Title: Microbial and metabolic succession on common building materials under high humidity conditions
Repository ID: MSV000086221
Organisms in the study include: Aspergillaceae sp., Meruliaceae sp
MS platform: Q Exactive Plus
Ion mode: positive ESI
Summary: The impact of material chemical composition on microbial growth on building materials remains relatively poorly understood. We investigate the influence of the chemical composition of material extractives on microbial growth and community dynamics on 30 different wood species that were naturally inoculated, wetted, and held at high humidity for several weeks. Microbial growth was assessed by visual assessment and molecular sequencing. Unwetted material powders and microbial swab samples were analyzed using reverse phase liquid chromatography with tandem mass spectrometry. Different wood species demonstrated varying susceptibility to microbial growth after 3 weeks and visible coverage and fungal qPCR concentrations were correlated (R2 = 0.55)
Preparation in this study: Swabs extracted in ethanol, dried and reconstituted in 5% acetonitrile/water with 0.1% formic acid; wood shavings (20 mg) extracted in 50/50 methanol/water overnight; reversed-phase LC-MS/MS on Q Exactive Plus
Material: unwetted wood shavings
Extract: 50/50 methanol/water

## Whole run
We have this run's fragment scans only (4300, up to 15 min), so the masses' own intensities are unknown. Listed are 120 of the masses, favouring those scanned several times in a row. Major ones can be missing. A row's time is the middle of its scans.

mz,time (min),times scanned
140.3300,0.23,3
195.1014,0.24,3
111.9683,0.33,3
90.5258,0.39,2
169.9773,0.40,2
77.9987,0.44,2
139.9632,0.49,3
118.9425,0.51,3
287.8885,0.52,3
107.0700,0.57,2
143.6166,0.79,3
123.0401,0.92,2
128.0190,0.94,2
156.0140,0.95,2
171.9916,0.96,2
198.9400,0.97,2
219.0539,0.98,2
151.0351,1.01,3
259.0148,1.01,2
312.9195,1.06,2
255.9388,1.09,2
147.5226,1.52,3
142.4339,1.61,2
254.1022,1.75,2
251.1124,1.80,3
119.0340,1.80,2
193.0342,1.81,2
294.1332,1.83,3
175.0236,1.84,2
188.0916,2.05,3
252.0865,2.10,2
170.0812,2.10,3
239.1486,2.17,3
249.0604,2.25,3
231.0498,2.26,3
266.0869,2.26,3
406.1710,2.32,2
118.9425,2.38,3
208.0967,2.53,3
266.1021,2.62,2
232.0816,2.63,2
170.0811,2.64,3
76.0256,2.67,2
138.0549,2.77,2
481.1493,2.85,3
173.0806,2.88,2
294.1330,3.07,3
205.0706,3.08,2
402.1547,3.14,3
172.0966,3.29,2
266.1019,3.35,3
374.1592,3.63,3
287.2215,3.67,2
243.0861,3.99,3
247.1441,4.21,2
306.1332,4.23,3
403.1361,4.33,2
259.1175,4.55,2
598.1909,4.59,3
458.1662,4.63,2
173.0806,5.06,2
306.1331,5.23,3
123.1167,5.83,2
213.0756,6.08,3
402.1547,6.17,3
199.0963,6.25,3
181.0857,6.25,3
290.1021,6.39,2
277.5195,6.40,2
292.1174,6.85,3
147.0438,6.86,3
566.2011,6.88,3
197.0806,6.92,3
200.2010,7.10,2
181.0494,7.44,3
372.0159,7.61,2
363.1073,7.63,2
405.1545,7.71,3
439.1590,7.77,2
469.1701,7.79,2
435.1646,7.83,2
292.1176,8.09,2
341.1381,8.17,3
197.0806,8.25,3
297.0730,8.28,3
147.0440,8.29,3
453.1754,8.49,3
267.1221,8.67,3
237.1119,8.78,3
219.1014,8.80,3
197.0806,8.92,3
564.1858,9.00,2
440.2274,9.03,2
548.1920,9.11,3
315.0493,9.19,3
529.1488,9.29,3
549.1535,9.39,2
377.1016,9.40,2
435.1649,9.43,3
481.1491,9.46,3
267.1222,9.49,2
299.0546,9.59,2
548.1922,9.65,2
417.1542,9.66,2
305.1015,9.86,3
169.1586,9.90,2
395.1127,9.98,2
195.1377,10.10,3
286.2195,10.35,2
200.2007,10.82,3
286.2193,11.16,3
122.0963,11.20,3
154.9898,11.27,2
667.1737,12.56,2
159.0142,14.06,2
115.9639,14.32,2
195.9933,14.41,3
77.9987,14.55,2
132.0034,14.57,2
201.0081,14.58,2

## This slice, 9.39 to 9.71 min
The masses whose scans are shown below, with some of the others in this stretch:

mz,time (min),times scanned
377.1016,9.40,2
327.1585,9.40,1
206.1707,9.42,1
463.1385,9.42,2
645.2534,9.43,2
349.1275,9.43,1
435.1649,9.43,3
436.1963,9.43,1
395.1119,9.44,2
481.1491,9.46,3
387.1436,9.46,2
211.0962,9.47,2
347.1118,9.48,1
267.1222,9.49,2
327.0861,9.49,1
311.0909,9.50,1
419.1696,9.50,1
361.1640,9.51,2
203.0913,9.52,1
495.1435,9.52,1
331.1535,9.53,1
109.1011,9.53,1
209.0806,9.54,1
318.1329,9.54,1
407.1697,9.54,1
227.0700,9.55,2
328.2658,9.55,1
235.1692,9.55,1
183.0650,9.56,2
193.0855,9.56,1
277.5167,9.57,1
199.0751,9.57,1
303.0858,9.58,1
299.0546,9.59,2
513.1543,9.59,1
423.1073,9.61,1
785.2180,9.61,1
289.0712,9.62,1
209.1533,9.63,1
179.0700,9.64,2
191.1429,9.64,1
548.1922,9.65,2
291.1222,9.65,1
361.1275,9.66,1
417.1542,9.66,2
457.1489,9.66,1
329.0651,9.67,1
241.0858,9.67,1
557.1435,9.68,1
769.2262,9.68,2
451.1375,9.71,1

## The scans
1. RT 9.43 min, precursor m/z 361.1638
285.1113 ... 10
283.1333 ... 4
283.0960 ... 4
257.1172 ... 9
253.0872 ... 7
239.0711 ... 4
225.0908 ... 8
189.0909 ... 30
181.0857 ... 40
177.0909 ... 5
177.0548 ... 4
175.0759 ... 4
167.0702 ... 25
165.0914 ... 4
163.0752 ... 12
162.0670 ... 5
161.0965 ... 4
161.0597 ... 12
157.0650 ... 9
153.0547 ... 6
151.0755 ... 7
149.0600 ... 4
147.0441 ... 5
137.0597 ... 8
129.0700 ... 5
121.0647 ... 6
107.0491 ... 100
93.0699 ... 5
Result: Likely formula C20H24O6 ([M+H]+, ion C20H25O6+).
Annotated peaks:
  93.0699 C7H9+
  107.0491 C7H7O+
  121.0647 C8H9O+
  129.0700 C10H9+
  137.0597 C8H9O2+
  147.0441 C9H7O2+
  149.0600 C9H9O2+
  151.0755 C9H11O2+
  153.0547 C8H9O3+
  157.0650 C11H9O+
  161.0597 C10H9O2+
  163.0752 C10H11O2+
  165.0914 C10H13O2+
  167.0702 C9H11O3+
  177.0548 C10H9O3+
  177.0909 C11H13O2+
  181.0857 C10H13O3+
  189.0909 C12H13O2+
  225.0908 C15H13O2+
  257.1172 C16H17O3+
  283.0960 C17H15O4+
  283.1333 C18H19O3+ (C2H6O3 lost)
  285.1113 C17H17O4+ (C3H8O2 lost)

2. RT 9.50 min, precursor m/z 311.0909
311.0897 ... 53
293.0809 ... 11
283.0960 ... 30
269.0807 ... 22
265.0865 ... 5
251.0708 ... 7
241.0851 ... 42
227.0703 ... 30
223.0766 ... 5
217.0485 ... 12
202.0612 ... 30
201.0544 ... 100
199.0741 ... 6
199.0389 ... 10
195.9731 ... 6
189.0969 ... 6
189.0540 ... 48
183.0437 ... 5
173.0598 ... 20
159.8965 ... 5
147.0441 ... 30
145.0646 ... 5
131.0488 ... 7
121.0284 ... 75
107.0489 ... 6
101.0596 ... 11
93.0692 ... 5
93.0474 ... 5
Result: Likely formula C18H14O5 ([M+H]+, ion C18H15O5+).
Annotated peaks:
  93.0692 C7H9+
  107.0489 C7H7O+
  121.0284 C7H5O2+
  131.0488 C9H7O+
  145.0646 C10H9O+
  147.0441 C9H7O2+
  173.0598 C11H9O2+
  183.0437 C12H7O2+
  189.0540 C11H9O3+
  199.0389 C12H7O3+
  199.0741 C13H11O2+
  201.0544 C12H9O3+
  202.0612 C12H10O3+•
  217.0485 C12H9O4+ (C6H6O lost)
  227.0703 C14H11O3+ (C4H4O2 lost)
  241.0851 C15H13O3+ (C3H2O2 lost)
  251.0708 C16H11O3+ (C2H4O2 lost)
  269.0807 C16H13O4+ (C2H2O lost)
  283.0960 C17H15O4+ (CO lost)
  293.0809 C18H13O4+ (H2O lost)
  311.0897 precursor

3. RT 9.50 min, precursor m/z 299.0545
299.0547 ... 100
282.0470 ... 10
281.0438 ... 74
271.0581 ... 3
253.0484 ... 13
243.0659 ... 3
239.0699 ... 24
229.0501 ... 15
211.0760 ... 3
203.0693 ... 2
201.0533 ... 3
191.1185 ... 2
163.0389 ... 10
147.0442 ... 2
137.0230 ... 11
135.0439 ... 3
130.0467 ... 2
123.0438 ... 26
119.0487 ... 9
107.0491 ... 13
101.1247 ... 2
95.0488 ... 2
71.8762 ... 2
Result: Likely formula C16H10O6 ([M+H]+, ion C16H11O6+).
Annotated peaks:
  119.0487 C8H7O+
  137.0230 C7H5O3+
  163.0389 C9H7O3+
  211.0760 C14H11O2+ (C2O4 lost)
  229.0501 C13H9O4+ (C3H2O2 lost)
  253.0484 C15H9O4+ (CH2O2 lost)
  281.0438 C16H9O5+ (H2O lost)
  299.0547 precursor

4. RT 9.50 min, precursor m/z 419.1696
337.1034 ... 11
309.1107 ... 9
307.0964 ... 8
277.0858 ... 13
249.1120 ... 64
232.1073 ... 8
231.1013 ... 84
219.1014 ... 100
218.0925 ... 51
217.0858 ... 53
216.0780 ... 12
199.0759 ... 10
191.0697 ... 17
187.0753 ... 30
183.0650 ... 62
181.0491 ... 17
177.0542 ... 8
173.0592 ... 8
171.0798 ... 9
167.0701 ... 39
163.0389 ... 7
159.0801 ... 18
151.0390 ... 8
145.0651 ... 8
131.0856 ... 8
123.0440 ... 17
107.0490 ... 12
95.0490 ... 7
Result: Likely formula C22H26O8 ([M+H]+, ion C22H27O8+).
Annotated peaks:
  95.0490 C6H7O+
  107.0490 C7H7O+
  123.0440 C7H7O2+
  131.0856 C10H11+
  145.0651 C10H9O+
  151.0390 C8H7O3+
  159.0801 C11H11O+
  163.0389 C9H7O3+
  167.0701 C9H11O3+
  171.0798 C12H11O+
  173.0592 C11H9O2+
  177.0542 C10H9O3+
  181.0491 C9H9O4+
  183.0650 C9H11O4+
  187.0753 C12H11O2+
  191.0697 C11H11O3+
  199.0759 C13H11O2+
  216.0780 C13H12O3+•
  217.0858 C13H13O3+
  218.0925 C13H14O3+•
  219.1014 C13H15O3+
  231.1013 C14H15O3+
  249.1120 C14H17O4+
  307.0964 C19H15O4+
  309.1107 C19H17O4+

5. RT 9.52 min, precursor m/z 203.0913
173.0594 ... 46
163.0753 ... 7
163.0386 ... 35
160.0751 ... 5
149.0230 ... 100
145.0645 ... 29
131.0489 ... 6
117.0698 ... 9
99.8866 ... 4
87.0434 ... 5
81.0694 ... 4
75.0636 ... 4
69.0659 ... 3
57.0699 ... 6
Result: By mass alone: 87.0434 C4H7O2+, 57.0699 C4H9+.

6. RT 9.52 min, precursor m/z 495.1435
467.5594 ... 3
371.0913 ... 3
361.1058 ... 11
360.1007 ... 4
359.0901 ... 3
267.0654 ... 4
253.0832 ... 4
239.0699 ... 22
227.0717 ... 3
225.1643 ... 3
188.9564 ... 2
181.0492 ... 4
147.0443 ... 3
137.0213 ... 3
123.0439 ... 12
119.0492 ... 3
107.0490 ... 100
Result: The ion is C30H23O7+. This ion alone may not settle the call.
Annotated peaks:
  107.0490 C7H7O+
  123.0439 C7H7O2+
  239.0699 C15H11O3+
  361.1058 C22H17O5+

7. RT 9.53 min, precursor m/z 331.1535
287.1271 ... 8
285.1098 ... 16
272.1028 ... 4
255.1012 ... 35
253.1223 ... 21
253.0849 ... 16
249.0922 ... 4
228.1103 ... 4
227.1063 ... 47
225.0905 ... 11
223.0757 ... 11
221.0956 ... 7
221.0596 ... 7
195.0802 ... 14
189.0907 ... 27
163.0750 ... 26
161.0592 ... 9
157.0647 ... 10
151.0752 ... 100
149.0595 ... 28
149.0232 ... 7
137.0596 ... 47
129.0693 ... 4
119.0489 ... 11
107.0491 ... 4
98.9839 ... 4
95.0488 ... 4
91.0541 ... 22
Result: Likely formula C19H22O5 ([M+H]+, ion C19H23O5+).
Annotated peaks:
  91.0541 C7H7+
  119.0489 C8H7O+
  137.0596 C8H9O2+
  149.0232 C8H5O3+
  149.0595 C9H9O2+
  151.0752 C9H11O2+
  157.0647 C11H9O+
  161.0592 C10H9O2+
  163.0750 C10H11O2+
  189.0907 C12H13O2+
  195.0802 C14H11O+
  221.0956 C16H13O+
  225.0905 C15H13O2+
  227.1063 C15H15O2+
  253.0849 C16H13O3+
  253.1223 C17H17O2+ (C2H6O3 lost)
  255.1012 C16H15O3+ (C3H8O2 lost)
  287.1271 C17H19O4+ (C2H4O lost)

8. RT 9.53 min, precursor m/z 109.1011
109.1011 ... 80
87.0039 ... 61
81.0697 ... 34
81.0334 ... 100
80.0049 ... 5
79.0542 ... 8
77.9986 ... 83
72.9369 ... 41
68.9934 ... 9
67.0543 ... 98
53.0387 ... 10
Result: The ion is C8H13+. May be an in-source fragment.

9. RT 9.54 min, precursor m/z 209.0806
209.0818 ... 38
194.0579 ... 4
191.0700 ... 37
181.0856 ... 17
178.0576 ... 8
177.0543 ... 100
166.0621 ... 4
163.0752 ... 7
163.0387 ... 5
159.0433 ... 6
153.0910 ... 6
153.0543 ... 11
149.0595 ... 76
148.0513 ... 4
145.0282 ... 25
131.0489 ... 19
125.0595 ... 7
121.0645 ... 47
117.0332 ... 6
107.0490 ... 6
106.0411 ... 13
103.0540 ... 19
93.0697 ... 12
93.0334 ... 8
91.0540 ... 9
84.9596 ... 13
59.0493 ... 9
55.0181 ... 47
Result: Tentative: Sinapaldehyde (C11H12O4, [M+H]+), COc1cc(C=CC=O)cc(OC)c1O, or a close isomer. (Benzenoids > Phenols).
Annotated peaks:
  55.0181 C3H3O+
  91.0540 C7H7+
  93.0697 C7H9+
  103.0540 C8H7+
  107.0490 C7H7O+
  117.0332 C8H5O+ (C3H8O3 lost)
  121.0645 C8H9O+ (C3H4O3 lost)
  131.0489 C9H7O+ (C2H6O3 lost)
  145.0282 C9H5O2+
  149.0595 C9H9O2+ (C2H4O2 lost)
  153.0543 C8H9O3+ (C3H4O lost)
  177.0543 C10H9O3+ (CH4O lost)
  191.0700 C11H11O3+ (H2O lost)
  209.0818 precursor

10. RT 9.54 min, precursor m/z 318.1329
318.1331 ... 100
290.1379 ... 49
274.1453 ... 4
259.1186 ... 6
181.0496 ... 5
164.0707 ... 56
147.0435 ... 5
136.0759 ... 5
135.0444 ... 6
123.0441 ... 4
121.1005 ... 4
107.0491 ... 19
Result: Ranked ion formulas (unconfirmed): C17H20NO5+, score 0.85. If right, neutral C17H19NO5, [M+H]+. Assuming C17H20NO5+: assigned product ions: 290.1379 C16H20NO4+, 181.0496 C9H9O4+, 164.0707 C9H10NO2+, 147.0435 C9H7O2+, 136.0759 C8H10NO+, 135.0444 C8H7O2+, 123.0441 C7H7O2+, 121.1005 C9H13+, 107.0491 C7H7O+. Mass differences fit CO to 290.1379.

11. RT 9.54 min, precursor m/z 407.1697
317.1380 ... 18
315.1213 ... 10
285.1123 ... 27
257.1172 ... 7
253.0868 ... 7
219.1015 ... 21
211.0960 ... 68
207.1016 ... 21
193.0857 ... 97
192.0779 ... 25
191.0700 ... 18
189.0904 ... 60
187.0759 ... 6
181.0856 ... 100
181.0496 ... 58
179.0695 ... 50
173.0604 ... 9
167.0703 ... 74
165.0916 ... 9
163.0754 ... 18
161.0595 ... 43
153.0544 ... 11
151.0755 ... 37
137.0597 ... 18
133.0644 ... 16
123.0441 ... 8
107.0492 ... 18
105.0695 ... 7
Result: Likely formula C21H26O8 ([M+H]+, ion C21H27O8+).
Annotated peaks:
  105.0695 C8H9+
  107.0492 C7H7O+
  123.0441 C7H7O2+
  133.0644 C9H9O+
  137.0597 C8H9O2+
  151.0755 C9H11O2+
  153.0544 C8H9O3+
  161.0595 C10H9O2+
  163.0754 C10H11O2+
  165.0916 C10H13O2+
  167.0703 C9H11O3+
  173.0604 C11H9O2+
  179.0695 C10H11O3+
  181.0496 C9H9O4+
  181.0856 C10H13O3+
  187.0759 C12H11O2+
  189.0904 C12H13O2+
  191.0700 C11H11O3+
  192.0779 C11H12O3+•
  193.0857 C11H13O3+
  207.1016 C12H15O3+
  211.0960 C11H15O4+
  219.1015 C13H15O3+
  257.1172 C16H17O3+
  285.1123 C17H17O4+
  315.1213 C18H19O5+ (C3H8O3 lost)
  317.1380 C18H21O5+ (C3H6O3 lost)

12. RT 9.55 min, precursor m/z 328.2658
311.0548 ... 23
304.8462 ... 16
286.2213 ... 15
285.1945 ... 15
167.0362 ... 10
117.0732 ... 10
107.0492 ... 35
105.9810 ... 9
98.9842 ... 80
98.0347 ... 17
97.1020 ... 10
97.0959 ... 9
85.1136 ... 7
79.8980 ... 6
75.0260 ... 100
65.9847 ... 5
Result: By mass alone: 107.0492 C7H7O+, 98.0347 C3H4N3O+.

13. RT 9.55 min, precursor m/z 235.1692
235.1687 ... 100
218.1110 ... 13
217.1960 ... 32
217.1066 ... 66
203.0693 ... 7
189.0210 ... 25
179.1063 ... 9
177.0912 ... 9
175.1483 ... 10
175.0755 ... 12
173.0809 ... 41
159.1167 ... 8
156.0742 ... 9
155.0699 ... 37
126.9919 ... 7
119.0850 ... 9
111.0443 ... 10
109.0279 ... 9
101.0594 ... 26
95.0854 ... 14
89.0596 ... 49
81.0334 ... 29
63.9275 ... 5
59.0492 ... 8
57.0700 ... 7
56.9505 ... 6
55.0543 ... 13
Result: Likely formula C15H22O2 ([M+H]+, ion C15H23O2+).

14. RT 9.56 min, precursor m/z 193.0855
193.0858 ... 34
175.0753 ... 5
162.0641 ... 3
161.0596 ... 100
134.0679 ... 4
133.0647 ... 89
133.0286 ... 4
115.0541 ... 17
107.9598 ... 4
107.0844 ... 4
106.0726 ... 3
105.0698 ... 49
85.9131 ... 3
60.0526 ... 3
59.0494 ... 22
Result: The ion is C11H13O3+. Likely class: Phenols.
Annotated peaks:
  59.0494 C3H7O+
  105.0698 C8H9+ (C3H4O3 lost)
  115.0541 C9H7+ (C2H6O3 lost)
  133.0286 C8H5O2+ (C3H8O lost)
  133.0647 C9H9O+ (C2H4O2 lost)
  161.0596 C10H9O2+ (CH4O lost)
  175.0753 C11H11O2+ (H2O lost)
  193.0858 precursor

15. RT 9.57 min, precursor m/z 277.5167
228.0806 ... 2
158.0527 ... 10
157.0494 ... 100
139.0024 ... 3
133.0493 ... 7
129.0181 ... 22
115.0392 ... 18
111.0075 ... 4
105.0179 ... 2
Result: Not annotated.

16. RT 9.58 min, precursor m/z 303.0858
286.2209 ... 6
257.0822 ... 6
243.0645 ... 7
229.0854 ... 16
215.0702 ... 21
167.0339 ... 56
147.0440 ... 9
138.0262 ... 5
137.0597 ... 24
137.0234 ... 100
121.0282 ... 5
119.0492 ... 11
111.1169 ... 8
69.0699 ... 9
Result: Likely formula C16H14O6 ([M+H]+, ion C16H15O6+).
Annotated peaks:
  69.0699 C5H9+
  119.0492 C8H7O+
  121.0282 C7H5O2+
  137.0234 C7H5O3+
  137.0597 C8H9O2+
  147.0440 C9H7O2+
  167.0339 C8H7O4+
  215.0702 C13H11O3+ (C3H4O3 lost)
  229.0854 C14H13O3+ (C2H2O3 lost)
  243.0645 C14H11O4+ (C2H4O2 lost)

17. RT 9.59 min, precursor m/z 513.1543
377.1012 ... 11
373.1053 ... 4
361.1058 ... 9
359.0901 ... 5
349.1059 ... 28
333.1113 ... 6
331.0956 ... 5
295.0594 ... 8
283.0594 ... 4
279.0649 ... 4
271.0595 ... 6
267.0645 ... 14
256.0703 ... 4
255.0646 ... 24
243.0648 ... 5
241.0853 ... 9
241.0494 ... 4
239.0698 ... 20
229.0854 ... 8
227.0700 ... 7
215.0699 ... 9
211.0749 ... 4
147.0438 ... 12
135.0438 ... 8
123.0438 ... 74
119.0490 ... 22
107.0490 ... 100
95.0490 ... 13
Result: Likely formula C30H24O8 ([M+H]+, ion C30H25O8+).
Annotated peaks:
  95.0490 C6H7O+
  107.0490 C7H7O+
  119.0490 C8H7O+
  123.0438 C7H7O2+
  135.0438 C8H7O2+
  147.0438 C9H7O2+
  211.0749 C14H11O2+
  215.0699 C13H11O3+
  227.0700 C14H11O3+
  229.0854 C14H13O3+
  239.0698 C15H11O3+
  241.0853 C15H13O3+
  243.0648 C14H11O4+
  255.0646 C15H11O4+
  267.0645 C16H11O4+
  271.0595 C15H11O5+
  279.0649 C17H11O4+
  295.0594 C17H11O5+
  331.0956 C21H15O4+
  333.1113 C21H17O4+
  349.1059 C21H17O5+
  359.0901 C22H15O5+
  361.1058 C22H17O5+
  377.1012 C22H17O6+

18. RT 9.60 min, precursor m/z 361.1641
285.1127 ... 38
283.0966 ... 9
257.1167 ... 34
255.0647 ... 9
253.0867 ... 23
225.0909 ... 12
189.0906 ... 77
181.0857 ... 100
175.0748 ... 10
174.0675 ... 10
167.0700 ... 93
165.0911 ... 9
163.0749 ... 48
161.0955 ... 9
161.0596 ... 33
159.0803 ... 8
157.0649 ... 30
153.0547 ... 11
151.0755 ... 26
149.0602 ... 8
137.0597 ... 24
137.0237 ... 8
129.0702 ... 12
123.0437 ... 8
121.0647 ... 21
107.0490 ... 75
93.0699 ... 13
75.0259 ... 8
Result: The ion is C20H25O6+.
Annotated peaks:
  93.0699 C7H9+
  107.0490 C7H7O+
  121.0647 C8H9O+
  123.0437 C7H7O2+
  129.0702 C10H9+
  137.0237 C7H5O3+
  137.0597 C8H9O2+
  149.0602 C9H9O2+
  151.0755 C9H11O2+
  153.0547 C8H9O3+
  157.0649 C11H9O+
  159.0803 C11H11O+
  161.0596 C10H9O2+
  161.0955 C11H13O+
  163.0749 C10H11O2+
  165.0911 C10H13O2+
  167.0700 C9H11O3+
  175.0748 C11H11O2+
  181.0857 C10H13O3+
  189.0906 C12H13O2+
  225.0909 C15H13O2+
  257.1167 C16H17O3+
  283.0966 C17H15O4+
  285.1127 C17H17O4+ (C3H8O2 lost)

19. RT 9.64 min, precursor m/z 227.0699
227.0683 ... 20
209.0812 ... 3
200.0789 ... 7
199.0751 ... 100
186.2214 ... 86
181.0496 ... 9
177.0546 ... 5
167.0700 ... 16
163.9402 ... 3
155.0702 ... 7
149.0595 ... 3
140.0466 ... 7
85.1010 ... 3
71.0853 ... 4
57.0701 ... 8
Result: The ion is C14H11O3+.

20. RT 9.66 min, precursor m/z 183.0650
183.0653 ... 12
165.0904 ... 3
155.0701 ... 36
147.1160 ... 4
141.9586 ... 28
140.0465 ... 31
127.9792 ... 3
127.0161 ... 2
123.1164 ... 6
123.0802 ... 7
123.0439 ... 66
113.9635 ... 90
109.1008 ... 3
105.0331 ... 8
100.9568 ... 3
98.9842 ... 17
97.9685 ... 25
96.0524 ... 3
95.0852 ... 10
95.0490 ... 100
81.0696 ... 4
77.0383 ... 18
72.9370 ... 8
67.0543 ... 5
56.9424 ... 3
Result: The ion is C9H11O4+. Likely class: Phenols.
Annotated peaks:
  67.0543 C5H7+
  77.0383 C6H5+
  81.0696 C6H9+
  95.0490 C6H7O+ (C3H4O3 lost)
  95.0852 C7H11+ (C2O4 lost)
  105.0331 C7H5O+ (C2H6O3 lost)
  123.0439 C7H7O2+ (C2H4O2 lost)
  140.0465 C7H8O3+•
  155.0701 C8H11O3+ (CO lost)
  183.0653 precursor

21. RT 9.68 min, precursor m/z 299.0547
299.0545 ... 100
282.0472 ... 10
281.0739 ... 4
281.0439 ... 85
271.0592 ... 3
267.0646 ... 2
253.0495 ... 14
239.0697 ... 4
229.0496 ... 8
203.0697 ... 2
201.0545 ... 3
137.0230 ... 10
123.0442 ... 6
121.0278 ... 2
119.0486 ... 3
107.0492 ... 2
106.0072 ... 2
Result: Likely formula C16H10O6 ([M+H]+, ion C16H11O6+).
Annotated peaks:
  137.0230 C7H5O3+
  229.0496 C13H9O4+ (C3H2O2 lost)
  253.0495 C15H9O4+ (CH2O2 lost)
  281.0439 C16H9O5+ (H2O lost)
  299.0545 precursor
Chance of each structure for C16H10O6 [M+H]+:
  O=c1c2c(oc3cc(O)ccc13)C(O)Oc1cc(O)ccc1-2 (in silico), p=10%
  6,9,11-trihydroxy-6H-chromeno[3,4-b]chromen-12-one, O=c1c2c(oc3cc(O)cc(O)c13)C(O)Oc1ccccc1-2, p=3%
  something else, p=87%

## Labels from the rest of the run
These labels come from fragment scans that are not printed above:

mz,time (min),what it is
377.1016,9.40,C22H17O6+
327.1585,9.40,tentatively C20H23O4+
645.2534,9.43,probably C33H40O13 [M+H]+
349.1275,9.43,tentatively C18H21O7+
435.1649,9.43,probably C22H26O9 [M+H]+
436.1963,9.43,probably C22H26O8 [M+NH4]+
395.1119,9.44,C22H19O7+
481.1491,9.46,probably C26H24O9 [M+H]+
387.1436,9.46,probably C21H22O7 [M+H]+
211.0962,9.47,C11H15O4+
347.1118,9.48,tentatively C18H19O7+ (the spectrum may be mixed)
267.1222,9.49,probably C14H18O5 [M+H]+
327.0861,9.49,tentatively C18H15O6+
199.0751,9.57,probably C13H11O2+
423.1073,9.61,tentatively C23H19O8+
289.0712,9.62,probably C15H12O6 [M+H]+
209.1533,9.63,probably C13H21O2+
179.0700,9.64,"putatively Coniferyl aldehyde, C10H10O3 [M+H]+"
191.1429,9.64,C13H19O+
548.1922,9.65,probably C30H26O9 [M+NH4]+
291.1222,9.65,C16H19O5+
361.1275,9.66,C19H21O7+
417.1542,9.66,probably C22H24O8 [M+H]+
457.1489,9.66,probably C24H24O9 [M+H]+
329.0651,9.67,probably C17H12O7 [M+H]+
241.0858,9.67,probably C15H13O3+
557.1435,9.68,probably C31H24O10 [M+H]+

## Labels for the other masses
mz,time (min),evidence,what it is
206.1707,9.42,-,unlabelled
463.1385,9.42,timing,probably [M+H-H2O]+ of the molecule that gives 481.1491 (C26H24O9)
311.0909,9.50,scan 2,probably C18H14O5 [M+H]+
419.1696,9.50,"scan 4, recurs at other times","probably C22H26O8 [M+H]+ (perhaps background, or a peak's tail)"
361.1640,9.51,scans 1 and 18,probably C20H24O6 [M+H]+
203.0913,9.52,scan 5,unlabelled
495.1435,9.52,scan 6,probably C30H23O7+
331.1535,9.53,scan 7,probably C19H22O5 [M+H]+
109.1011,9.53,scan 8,probably C8H13+
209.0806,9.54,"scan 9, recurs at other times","tentatively Sinapaldehyde or an isomer, C11H12O4 [M+H]+ (perhaps background, or a peak's tail)"
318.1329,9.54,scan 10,unlabelled
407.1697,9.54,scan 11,probably C21H26O8 [M+H]+
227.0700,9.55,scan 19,probably C14H11O3+
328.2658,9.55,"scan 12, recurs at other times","unlabelled (perhaps background, or a peak's tail)"
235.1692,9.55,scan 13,probably C15H22O2 [M+H]+
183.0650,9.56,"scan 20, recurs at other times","C9H11O4+ (perhaps background, or a peak's tail)"
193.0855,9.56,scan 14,C11H13O3+
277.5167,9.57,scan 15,unlabelled
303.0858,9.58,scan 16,probably C16H14O6 [M+H]+
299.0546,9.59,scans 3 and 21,probably C16H10O6 [M+H]+
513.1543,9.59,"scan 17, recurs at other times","probably C30H24O8 [M+H]+ (perhaps background, or a peak's tail)"
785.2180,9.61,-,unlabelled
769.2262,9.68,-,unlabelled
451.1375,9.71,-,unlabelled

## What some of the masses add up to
- At 9.46 min, 2 masses probably come from one molecule, C26H24O9: 481.1491 [M+H]+ and 463.1385 [M+H-H2O]+.